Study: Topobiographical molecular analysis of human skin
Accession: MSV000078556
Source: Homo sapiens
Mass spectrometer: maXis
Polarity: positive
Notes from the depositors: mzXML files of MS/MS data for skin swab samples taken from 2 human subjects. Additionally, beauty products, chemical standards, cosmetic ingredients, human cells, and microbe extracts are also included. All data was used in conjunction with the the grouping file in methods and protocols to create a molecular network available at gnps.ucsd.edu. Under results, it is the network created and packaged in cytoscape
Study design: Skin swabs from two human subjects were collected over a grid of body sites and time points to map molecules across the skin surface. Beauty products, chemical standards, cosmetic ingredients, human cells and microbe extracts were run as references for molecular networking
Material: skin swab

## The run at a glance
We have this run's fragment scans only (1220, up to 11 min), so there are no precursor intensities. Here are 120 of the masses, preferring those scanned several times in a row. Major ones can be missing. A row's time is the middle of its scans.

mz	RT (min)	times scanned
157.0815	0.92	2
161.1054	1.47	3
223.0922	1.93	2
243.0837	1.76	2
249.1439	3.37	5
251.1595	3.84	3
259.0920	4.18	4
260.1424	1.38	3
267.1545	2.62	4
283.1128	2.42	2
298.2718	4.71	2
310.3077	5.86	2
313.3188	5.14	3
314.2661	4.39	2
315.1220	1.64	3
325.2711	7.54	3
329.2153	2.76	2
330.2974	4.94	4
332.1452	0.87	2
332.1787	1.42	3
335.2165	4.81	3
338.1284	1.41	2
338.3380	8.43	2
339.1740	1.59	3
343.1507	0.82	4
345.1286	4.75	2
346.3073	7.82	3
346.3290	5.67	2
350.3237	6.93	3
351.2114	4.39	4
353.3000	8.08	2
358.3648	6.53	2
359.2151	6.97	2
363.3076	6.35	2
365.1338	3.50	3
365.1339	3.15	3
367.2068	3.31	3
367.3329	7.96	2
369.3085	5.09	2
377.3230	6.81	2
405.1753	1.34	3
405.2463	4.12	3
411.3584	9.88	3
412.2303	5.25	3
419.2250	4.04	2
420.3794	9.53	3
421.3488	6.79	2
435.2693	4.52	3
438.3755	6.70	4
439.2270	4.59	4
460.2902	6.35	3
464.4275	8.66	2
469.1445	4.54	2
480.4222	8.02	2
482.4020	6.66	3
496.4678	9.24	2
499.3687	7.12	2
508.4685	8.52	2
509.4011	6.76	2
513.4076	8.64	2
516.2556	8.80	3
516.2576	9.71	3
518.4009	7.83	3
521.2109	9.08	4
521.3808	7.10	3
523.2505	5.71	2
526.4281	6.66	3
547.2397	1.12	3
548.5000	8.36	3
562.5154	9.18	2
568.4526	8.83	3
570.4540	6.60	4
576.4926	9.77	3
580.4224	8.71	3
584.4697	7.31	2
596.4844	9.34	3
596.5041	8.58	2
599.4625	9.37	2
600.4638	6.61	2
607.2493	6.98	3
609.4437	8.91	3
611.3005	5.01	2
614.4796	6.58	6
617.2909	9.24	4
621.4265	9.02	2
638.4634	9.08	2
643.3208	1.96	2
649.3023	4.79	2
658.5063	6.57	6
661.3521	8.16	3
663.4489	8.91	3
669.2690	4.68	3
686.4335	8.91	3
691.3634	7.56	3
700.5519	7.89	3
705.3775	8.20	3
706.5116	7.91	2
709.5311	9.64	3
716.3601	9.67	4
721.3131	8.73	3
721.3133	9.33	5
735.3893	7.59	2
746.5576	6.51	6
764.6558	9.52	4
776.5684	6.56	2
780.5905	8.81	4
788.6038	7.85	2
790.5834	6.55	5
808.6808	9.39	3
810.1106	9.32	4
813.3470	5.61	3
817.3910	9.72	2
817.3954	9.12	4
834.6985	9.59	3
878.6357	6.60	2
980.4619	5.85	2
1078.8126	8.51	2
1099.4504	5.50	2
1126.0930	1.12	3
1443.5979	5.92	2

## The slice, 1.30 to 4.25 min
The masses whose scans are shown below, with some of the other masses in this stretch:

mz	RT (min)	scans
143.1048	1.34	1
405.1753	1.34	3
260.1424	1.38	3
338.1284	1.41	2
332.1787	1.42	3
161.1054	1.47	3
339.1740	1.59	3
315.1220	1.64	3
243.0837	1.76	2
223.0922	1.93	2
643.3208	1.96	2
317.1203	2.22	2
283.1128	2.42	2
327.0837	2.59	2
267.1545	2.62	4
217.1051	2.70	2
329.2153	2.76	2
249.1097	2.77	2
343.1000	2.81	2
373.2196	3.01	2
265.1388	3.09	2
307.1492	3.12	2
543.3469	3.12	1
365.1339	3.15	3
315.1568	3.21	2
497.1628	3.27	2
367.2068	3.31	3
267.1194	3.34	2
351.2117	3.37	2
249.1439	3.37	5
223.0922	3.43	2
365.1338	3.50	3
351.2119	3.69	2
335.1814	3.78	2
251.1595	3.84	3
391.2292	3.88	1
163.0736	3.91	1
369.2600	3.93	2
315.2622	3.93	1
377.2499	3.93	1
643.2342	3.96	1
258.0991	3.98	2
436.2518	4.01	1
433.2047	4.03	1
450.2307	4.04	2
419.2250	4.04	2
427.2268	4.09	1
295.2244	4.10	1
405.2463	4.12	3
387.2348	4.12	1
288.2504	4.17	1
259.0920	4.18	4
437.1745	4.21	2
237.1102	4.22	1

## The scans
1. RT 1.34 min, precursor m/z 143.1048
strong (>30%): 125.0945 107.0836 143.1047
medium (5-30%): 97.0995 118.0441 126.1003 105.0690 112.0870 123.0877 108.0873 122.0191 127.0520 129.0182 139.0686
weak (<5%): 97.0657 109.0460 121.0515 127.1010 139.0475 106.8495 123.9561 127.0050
C8H15O2+; most likely C8H14O2 as [M+H]+. No structure assigned.
Chance of each structure for C8H14O2 [M+H]+: CCCC1CCCC(=O)O1 0.21; 2-hydroxy-2,5,5-trimethylcyclopentan-1-one, CC1(C)CCC(C)(O)C1=O 0.04; gamma-Octanolactone, CCCCC1CCC(=O)O1 0.03; 3,6-Octanedione, CCC(=O)CCC(=O)CC 0.03; other 0.69
Assigned peaks: 97.0657 = C6H9O+ (loss of C2H6O); 97.0995 = C7H13+ (loss of CH2O2); 107.0836 = C8H11+ (loss of 2 H2O); 125.0945 = C8H13O+ (loss of H2O); 143.1047 = C8H15O2+ precursor

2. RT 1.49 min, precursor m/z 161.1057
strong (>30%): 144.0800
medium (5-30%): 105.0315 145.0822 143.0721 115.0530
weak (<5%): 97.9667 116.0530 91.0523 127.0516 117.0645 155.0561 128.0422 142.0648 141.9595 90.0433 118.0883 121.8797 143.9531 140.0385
[M+H]+ of C10H12N2; best candidate, uncertain: Tryptamine, NCCc1c[nH]c2ccccc12. A better scan would help confirm this.
Chance of each structure for C10H12N2 [M+H]+: Tryptamine, NCCc1c[nH]c2ccccc12 0.60; other 0.40
Assigned peaks: 115.0530 = C9H7+ (loss of CH6N2); 144.0800 = C10H10N+ (loss of NH3)

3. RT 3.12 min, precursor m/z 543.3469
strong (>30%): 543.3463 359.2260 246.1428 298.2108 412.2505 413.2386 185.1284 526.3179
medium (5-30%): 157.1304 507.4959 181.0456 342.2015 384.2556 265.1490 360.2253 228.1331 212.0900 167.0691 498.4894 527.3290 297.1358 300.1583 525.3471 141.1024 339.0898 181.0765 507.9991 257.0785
C25H47N6O7+; most likely C25H46N6O7 as [M+H]+. No structure assigned. A better scan would help confirm this.
Assigned peaks: 141.1024 = C7H13N2O+; 167.0691 = C9H11O3+; 181.0765 = C12H9N2+; 185.1284 = C9H17N2O2+; 228.1331 = C10H18N3O3+; 246.1428 = C10H20N3O4+; 265.1490 = C9H21N4O5+; 298.2108 = C15H28N3O3+; 342.2015 = C16H28N3O5+; 360.2253 = C15H30N5O5+; 412.2505 = C19H34N5O5+; 526.3179 = C25H44N5O7+ (loss of NH3); 543.3463 = C25H47N6O7+ precursor

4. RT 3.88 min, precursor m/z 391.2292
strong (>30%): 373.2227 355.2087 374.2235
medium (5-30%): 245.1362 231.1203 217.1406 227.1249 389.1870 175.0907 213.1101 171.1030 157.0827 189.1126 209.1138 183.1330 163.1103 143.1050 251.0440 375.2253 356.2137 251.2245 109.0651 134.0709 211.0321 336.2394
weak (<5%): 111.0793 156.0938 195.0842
Tentative composition C19H35O8+.
Assigned peaks: 109.0651 = C7H9O+; 111.0793 = C7H11O+; 143.1050 = C8H15O2+; 163.1103 = C11H15O+; 189.1126 = C9H17O4+; 195.0842 = C7H15O6+; 209.1138 = C12H17O3+; 213.1101 = C11H17O4+; 217.1406 = C11H21O4+; 227.1249 = C12H19O4+; 231.1203 = C11H19O5+; 245.1362 = C12H21O5+; 355.2087 = C19H31O6+ (loss of 2 H2O); 373.2227 = C19H33O7+ (loss of H2O)

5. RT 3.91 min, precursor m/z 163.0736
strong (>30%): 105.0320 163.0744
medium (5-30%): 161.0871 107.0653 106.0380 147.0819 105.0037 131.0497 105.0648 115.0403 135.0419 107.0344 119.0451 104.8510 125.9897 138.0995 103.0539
Tentative composition C10H11O2+. A better scan would help confirm this.
Chance of each structure: Allyl benzoate, C=CCOC(=O)c1ccccc1 as [M+H]+ 0.30; Benzoylacetone, CC(=O)CC(=O)c1ccccc1 as [M+H]+ 0.09; 3-hydroxypropyl benzoate, O=C(OCCCO)c1ccccc1 as [M+H-H2O]+ 0.05; other 0.56
Assigned peaks: 103.0539 = C8H7+ (loss of C2H4O2); 105.0320 = C7H5O+ (loss of C3H6O); 131.0497 = C9H7O+ (loss of CH4O); 135.0419 = C8H7O2+ (loss of C2H4); 163.0744 = C10H11O2+ precursor

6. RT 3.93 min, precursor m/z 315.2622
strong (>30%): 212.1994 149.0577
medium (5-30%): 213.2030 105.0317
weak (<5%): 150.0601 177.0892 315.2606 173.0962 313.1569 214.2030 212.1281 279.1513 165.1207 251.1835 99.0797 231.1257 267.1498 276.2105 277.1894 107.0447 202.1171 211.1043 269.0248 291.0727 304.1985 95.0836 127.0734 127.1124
[M+H]+ of C17H34N2O3; best candidate, uncertain: 2-[3-(decanoylamino)propyl-dimethylazaniumyl]acetate, CCCCCCCCCC(=O)NCCC[N+](C)(C)CC(=O)[O-].
Chance of each structure for C17H34N2O3 [M+H]+: 2-[3-(decanoylamino)propyl-dimethylazaniumyl]acetate, CCCCCCCCCC(=O)NCCC[N+](C)(C)CC(=O)[O-] 0.50; other 0.50
Assigned peaks: 105.0317 = C7H5O+; 149.0577 = C9H9O2+; 212.1994 = C13H26NO+; 315.2606 = C17H35N2O3+ precursor

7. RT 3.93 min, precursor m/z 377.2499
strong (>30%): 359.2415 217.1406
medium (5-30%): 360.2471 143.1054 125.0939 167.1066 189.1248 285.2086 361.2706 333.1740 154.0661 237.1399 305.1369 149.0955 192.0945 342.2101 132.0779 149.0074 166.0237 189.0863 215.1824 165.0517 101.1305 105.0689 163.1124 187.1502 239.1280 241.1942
Tentative composition C19H37O7+.
Assigned peaks: 101.1305 = C7H17+; 105.0689 = C8H9+; 125.0939 = C8H13O+; 143.1054 = C8H15O2+; 149.0074 = C4H5O6+; 149.0955 = C10H13O+; 163.1124 = C11H15O+; 165.0517 = C9H9O3+; 167.1066 = C10H15O2+; 189.1248 = C13H17O+; 217.1406 = C11H21O4+; 241.1942 = C18H25+; 359.2415 = C19H35O6+ (loss of H2O)

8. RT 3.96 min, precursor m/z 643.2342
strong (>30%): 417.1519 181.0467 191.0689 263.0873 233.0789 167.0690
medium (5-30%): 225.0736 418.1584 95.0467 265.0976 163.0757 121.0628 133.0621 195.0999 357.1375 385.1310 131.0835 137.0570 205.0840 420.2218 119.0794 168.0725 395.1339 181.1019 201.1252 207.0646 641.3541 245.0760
Tentative composition C33H39O13+. A better scan would help confirm this.
Assigned peaks: 95.0467 = C6H7O+; 121.0628 = C8H9O+; 131.0835 = C10H11+; 133.0621 = C9H9O+; 163.0757 = C10H11O2+; 167.0690 = C9H11O3+; 181.0467 = C9H9O4+; 181.1019 = C14H13+; 191.0689 = C11H11O3+; 195.0999 = C11H15O3+; 201.1252 = C14H17O+; 205.0840 = C12H13O3+; 207.0646 = C11H11O4+; 225.0736 = C11H13O5+; 233.0789 = C13H13O4+; 263.0873 = C14H15O5+; 265.0976 = C21H13+; 357.1375 = C13H25O11+; 385.1310 = C14H25O12+; 395.1339 = C19H23O9+; 417.1519 = C22H25O8+

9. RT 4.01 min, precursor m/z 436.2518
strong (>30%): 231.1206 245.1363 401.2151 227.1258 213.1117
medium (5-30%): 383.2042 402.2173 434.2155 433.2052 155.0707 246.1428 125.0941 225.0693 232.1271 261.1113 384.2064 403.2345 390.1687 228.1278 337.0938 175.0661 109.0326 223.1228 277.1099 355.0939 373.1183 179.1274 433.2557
Tentative composition C20H38NO9+.
Assigned peaks: 125.0941 = C8H13O+; 155.0707 = C8H11O3+; 179.1274 = C8H19O4+; 213.1117 = C11H17O4+; 227.1258 = C12H19O4+; 231.1206 = C11H19O5+; 245.1363 = C12H21O5+; 383.2042 = C20H31O7+ (loss of 2 H2O + NH3); 401.2151 = C20H33O8+ (loss of H2O + NH3)

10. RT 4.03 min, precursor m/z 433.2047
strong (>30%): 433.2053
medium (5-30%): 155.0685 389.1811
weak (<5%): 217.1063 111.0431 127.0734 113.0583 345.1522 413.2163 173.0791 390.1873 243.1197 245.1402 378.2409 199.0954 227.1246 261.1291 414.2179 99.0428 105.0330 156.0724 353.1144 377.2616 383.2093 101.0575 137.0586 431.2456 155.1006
C20H33O10+; most likely C20H32O10 as [M+H]+. No structure assigned.
Chance of each structure for C20H32O10 [M+H]+: 1,4,7,14,17,20-hexaoxacyclohexacosane-8,13,21,26-tetrone, O=C1CCCCC(=O)OCCOCCOC(=O)CCCCC(=O)OCCOCCO1 0.49; other 0.51
Assigned peaks: 99.0428 = C5H7O2+; 101.0575 = C5H9O2+; 105.0330 = C7H5O+; 111.0431 = C6H7O2+; 113.0583 = C6H9O2+; 127.0734 = C7H11O2+; 137.0586 = C8H9O2+; 155.0685 = C8H11O3+; 173.0791 = C8H13O4+; 199.0954 = C10H15O4+; 217.1063 = C10H17O5+; 227.1246 = C12H19O4+; 243.1197 = C12H19O5+; 261.1291 = C12H21O6+; 345.1522 = C16H25O8+ (loss of C4H8O2); 389.1811 = C18H29O9+ (loss of C2H4O); 433.2053 = C20H33O10+ precursor

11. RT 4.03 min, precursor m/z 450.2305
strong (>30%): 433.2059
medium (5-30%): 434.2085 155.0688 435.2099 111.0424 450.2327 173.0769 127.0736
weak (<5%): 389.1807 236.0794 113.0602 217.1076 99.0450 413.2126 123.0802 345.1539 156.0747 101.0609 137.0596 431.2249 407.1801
Elutes with scan 10, and the two masses fit one molecule, C20H32O10, as [M+H]+ there and [M+NH4]+ here. [M+NH4]+ of C20H32O10; best candidate, uncertain: 1,4,7,14,17,20-hexaoxacyclohexacosane-8,13,21,26-tetrone, O=C1CCCCC(=O)OCCOCCOC(=O)CCCCC(=O)OCCOCCO1.
Chance of each structure for C20H32O10 [M+NH4]+: 1,4,7,14,17,20-hexaoxacyclohexacosane-8,13,21,26-tetrone, O=C1CCCCC(=O)OCCOCCOC(=O)CCCCC(=O)OCCOCCO1 0.53; C1COC2COC3C(COC23)OCCOCCOC2COC3C(COC23)OCCO1 0.09; other 0.38
Assigned peaks: 111.0424 = C6H7O2+; 127.0736 = C7H11O2+; 155.0688 = C8H11O3+; 433.2059 = C20H33O10+ (loss of NH3); 450.2327 = C20H36NO10+ precursor

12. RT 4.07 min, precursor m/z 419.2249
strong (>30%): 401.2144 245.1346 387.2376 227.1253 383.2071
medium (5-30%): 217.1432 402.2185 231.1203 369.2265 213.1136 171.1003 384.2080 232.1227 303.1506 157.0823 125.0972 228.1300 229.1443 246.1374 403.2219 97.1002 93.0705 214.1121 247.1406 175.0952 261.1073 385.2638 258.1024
Tentative composition C20H35O9+.
Assigned peaks: 93.0705 = C7H9+; 97.1002 = C7H13+; 125.0972 = C8H13O+; 171.1003 = C9H15O3+; 175.0952 = C8H15O4+; 217.1432 = C11H21O4+; 227.1253 = C12H19O4+; 229.1443 = C12H21O4+; 231.1203 = C11H19O5+; 245.1346 = C12H21O5+; 383.2071 = C20H31O7+ (loss of 2 H2O); 401.2144 = C20H33O8+ (loss of H2O)

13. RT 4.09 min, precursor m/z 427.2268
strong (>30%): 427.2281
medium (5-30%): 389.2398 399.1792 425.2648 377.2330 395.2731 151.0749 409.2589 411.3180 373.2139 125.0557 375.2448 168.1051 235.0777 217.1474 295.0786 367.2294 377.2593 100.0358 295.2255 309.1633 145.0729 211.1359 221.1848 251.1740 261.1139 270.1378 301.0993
Tentative composition C20H36NaO8+. Another ion of the same compound would help confirm this.

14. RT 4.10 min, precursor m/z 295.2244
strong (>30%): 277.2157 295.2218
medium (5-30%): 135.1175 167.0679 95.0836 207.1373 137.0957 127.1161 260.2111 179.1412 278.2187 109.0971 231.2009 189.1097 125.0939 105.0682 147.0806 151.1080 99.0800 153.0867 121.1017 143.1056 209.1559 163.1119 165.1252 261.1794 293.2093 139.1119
Tentative composition C18H31O3+.
Assigned peaks: 95.0836 = C7H11+; 99.0800 = C6H11O+; 105.0682 = C8H9+; 121.1017 = C9H13+; 125.0939 = C8H13O+; 135.1175 = C10H15+; 137.0957 = C9H13O+; 139.1119 = C9H15O+; 143.1056 = C8H15O2+; 147.0806 = C10H11O+; 163.1119 = C11H15O+; 165.1252 = C11H17O+; 167.0679 = C9H11O3+; 179.1412 = C12H19O+; 207.1373 = C13H19O2+ (loss of C5H12O); 277.2157 = C18H29O2+ (loss of H2O); 295.2218 = C18H31O3+ precursor

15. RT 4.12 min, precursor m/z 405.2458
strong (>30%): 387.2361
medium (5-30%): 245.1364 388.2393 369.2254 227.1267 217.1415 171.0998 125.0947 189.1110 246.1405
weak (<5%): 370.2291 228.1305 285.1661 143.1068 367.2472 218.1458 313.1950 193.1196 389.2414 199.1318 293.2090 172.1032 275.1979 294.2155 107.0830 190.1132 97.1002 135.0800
Tentative composition C20H37O8+.
Assigned peaks: 125.0947 = C8H13O+; 171.0998 = C9H15O3+; 189.1110 = C9H17O4+; 217.1415 = C11H21O4+; 227.1267 = C12H19O4+; 245.1364 = C12H21O5+; 369.2254 = C20H33O6+ (loss of 2 H2O); 387.2361 = C20H35O7+ (loss of H2O)

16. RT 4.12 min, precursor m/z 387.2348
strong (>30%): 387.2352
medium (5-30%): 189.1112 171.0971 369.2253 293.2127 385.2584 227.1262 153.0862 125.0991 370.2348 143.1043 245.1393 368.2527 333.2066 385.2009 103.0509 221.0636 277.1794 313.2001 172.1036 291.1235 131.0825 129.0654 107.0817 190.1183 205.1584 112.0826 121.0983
Tentative composition C20H35O7+. Another ion of the same compound would help confirm this.

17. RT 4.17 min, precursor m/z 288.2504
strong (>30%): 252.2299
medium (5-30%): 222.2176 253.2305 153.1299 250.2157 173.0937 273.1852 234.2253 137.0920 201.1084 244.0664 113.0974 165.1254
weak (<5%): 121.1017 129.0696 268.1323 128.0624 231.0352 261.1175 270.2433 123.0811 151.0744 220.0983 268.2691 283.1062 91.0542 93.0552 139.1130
Tentative composition C16H34NO3+. A better scan would help confirm this.
Assigned peaks: 91.0542 = C7H7+; 93.0552 = C3H9O3+; 121.1017 = C9H13+; 123.0811 = C8H11O+; 252.2299 = C16H30NO+ (loss of 2 H2O); 270.2433 = C16H32NO2+ (loss of H2O)

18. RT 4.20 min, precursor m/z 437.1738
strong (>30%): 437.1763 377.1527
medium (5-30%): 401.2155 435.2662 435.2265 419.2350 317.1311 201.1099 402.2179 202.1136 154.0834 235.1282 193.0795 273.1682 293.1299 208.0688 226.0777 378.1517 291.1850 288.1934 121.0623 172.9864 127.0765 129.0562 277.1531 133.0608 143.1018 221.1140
Tentative composition C20H30NaO9+. A better scan would help confirm this.

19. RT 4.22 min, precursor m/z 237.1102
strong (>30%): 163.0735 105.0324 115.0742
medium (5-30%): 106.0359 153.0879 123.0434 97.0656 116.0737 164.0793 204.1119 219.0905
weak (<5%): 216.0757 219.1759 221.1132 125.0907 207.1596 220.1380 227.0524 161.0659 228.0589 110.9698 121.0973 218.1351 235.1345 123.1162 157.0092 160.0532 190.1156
C13H17O4+; most likely C13H16O4 as [M+H]+. No structure assigned.
Chance of each structure for C13H16O4 [M+H]+: 3-propanoyloxypropyl benzoate, CCC(=O)OCCCOC(=O)c1ccccc1 0.11; CC(=O)COCC(C)OC(=O)c1ccccc1 (in silico) 0.05; other 0.84
Assigned peaks: 97.0656 = C6H9O+; 105.0324 = C7H5O+; 115.0742 = C6H11O2+; 123.0434 = C7H7O2+; 163.0735 = C10H11O2+ (loss of C3H6O2)

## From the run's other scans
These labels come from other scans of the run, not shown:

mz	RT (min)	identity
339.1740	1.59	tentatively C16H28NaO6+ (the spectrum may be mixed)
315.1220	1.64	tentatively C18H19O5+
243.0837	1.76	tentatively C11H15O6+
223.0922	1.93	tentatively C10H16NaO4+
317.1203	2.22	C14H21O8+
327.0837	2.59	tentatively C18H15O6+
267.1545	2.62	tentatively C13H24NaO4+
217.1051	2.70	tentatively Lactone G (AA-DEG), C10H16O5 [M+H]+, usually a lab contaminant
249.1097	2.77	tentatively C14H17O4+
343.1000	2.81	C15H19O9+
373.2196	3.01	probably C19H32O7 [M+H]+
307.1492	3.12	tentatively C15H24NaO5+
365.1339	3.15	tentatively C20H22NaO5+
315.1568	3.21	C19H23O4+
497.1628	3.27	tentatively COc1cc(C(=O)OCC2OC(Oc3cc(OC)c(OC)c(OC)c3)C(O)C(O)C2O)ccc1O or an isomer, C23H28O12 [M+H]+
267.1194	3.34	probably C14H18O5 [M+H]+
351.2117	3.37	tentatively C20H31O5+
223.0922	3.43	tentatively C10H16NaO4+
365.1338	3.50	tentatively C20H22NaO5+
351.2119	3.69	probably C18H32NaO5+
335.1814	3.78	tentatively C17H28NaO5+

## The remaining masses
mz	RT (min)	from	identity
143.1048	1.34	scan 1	probably C8H14O2 [M+H]+
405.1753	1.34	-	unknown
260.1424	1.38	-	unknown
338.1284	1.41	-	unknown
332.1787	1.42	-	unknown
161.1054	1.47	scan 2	tentatively Tryptamine, C10H12N2 [M+H]+
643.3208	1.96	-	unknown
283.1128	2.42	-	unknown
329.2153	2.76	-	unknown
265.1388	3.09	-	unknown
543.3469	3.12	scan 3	probably C25H46N6O7 [M+H]+
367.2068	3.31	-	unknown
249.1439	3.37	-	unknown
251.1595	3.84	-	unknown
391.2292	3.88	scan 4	tentatively C19H35O8+
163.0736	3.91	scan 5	tentatively C10H11O2+
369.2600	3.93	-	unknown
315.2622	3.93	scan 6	tentatively 2-[3-(decanoylamino)propyl-dimethylazaniumyl]acetate, C17H34N2O3 [M+H]+, usually a lab contaminant
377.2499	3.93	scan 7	tentatively C19H37O7+
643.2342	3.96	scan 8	tentatively C33H39O13+
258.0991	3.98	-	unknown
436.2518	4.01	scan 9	tentatively C20H38NO9+
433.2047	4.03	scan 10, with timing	probably [M+H]+ of the molecule that gives 450.2307 (C20H32O10), usually a lab contaminant
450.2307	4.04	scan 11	tentatively 1,4,7,14,17,20-hexaoxacyclohexacosane-8,13,21,26-tetrone, C20H32O10 [M+NH4]+, usually a lab contaminant
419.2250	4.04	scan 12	tentatively C20H35O9+
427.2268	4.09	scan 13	tentatively C20H36NaO8+
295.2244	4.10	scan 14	tentatively C18H31O3+
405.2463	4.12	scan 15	tentatively C20H37O8+
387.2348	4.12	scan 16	tentatively C20H35O7+
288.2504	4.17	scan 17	tentatively C16H34NO3+
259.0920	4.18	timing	probably [M+Na]+ of the molecule that gives 237.1102 (C13H16O4)
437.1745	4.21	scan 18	tentatively C20H30NaO9+
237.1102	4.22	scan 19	probably C13H16O4 [M+H]+

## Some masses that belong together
- At 4.04 min, 2 masses probably come from one molecule, tentatively 1,4,7,14,17,20-hexaoxacyclohexacosane-8,13,21,26-tetrone (C20H32O10), usually a lab contaminant: 450.2307 [M+NH4]+ and 433.2047 [M+H]+.
- At 4.22 min, 2 masses probably come from one molecule, C13H16O4: 237.1102 [M+H]+ and 259.0920 [M+Na]+.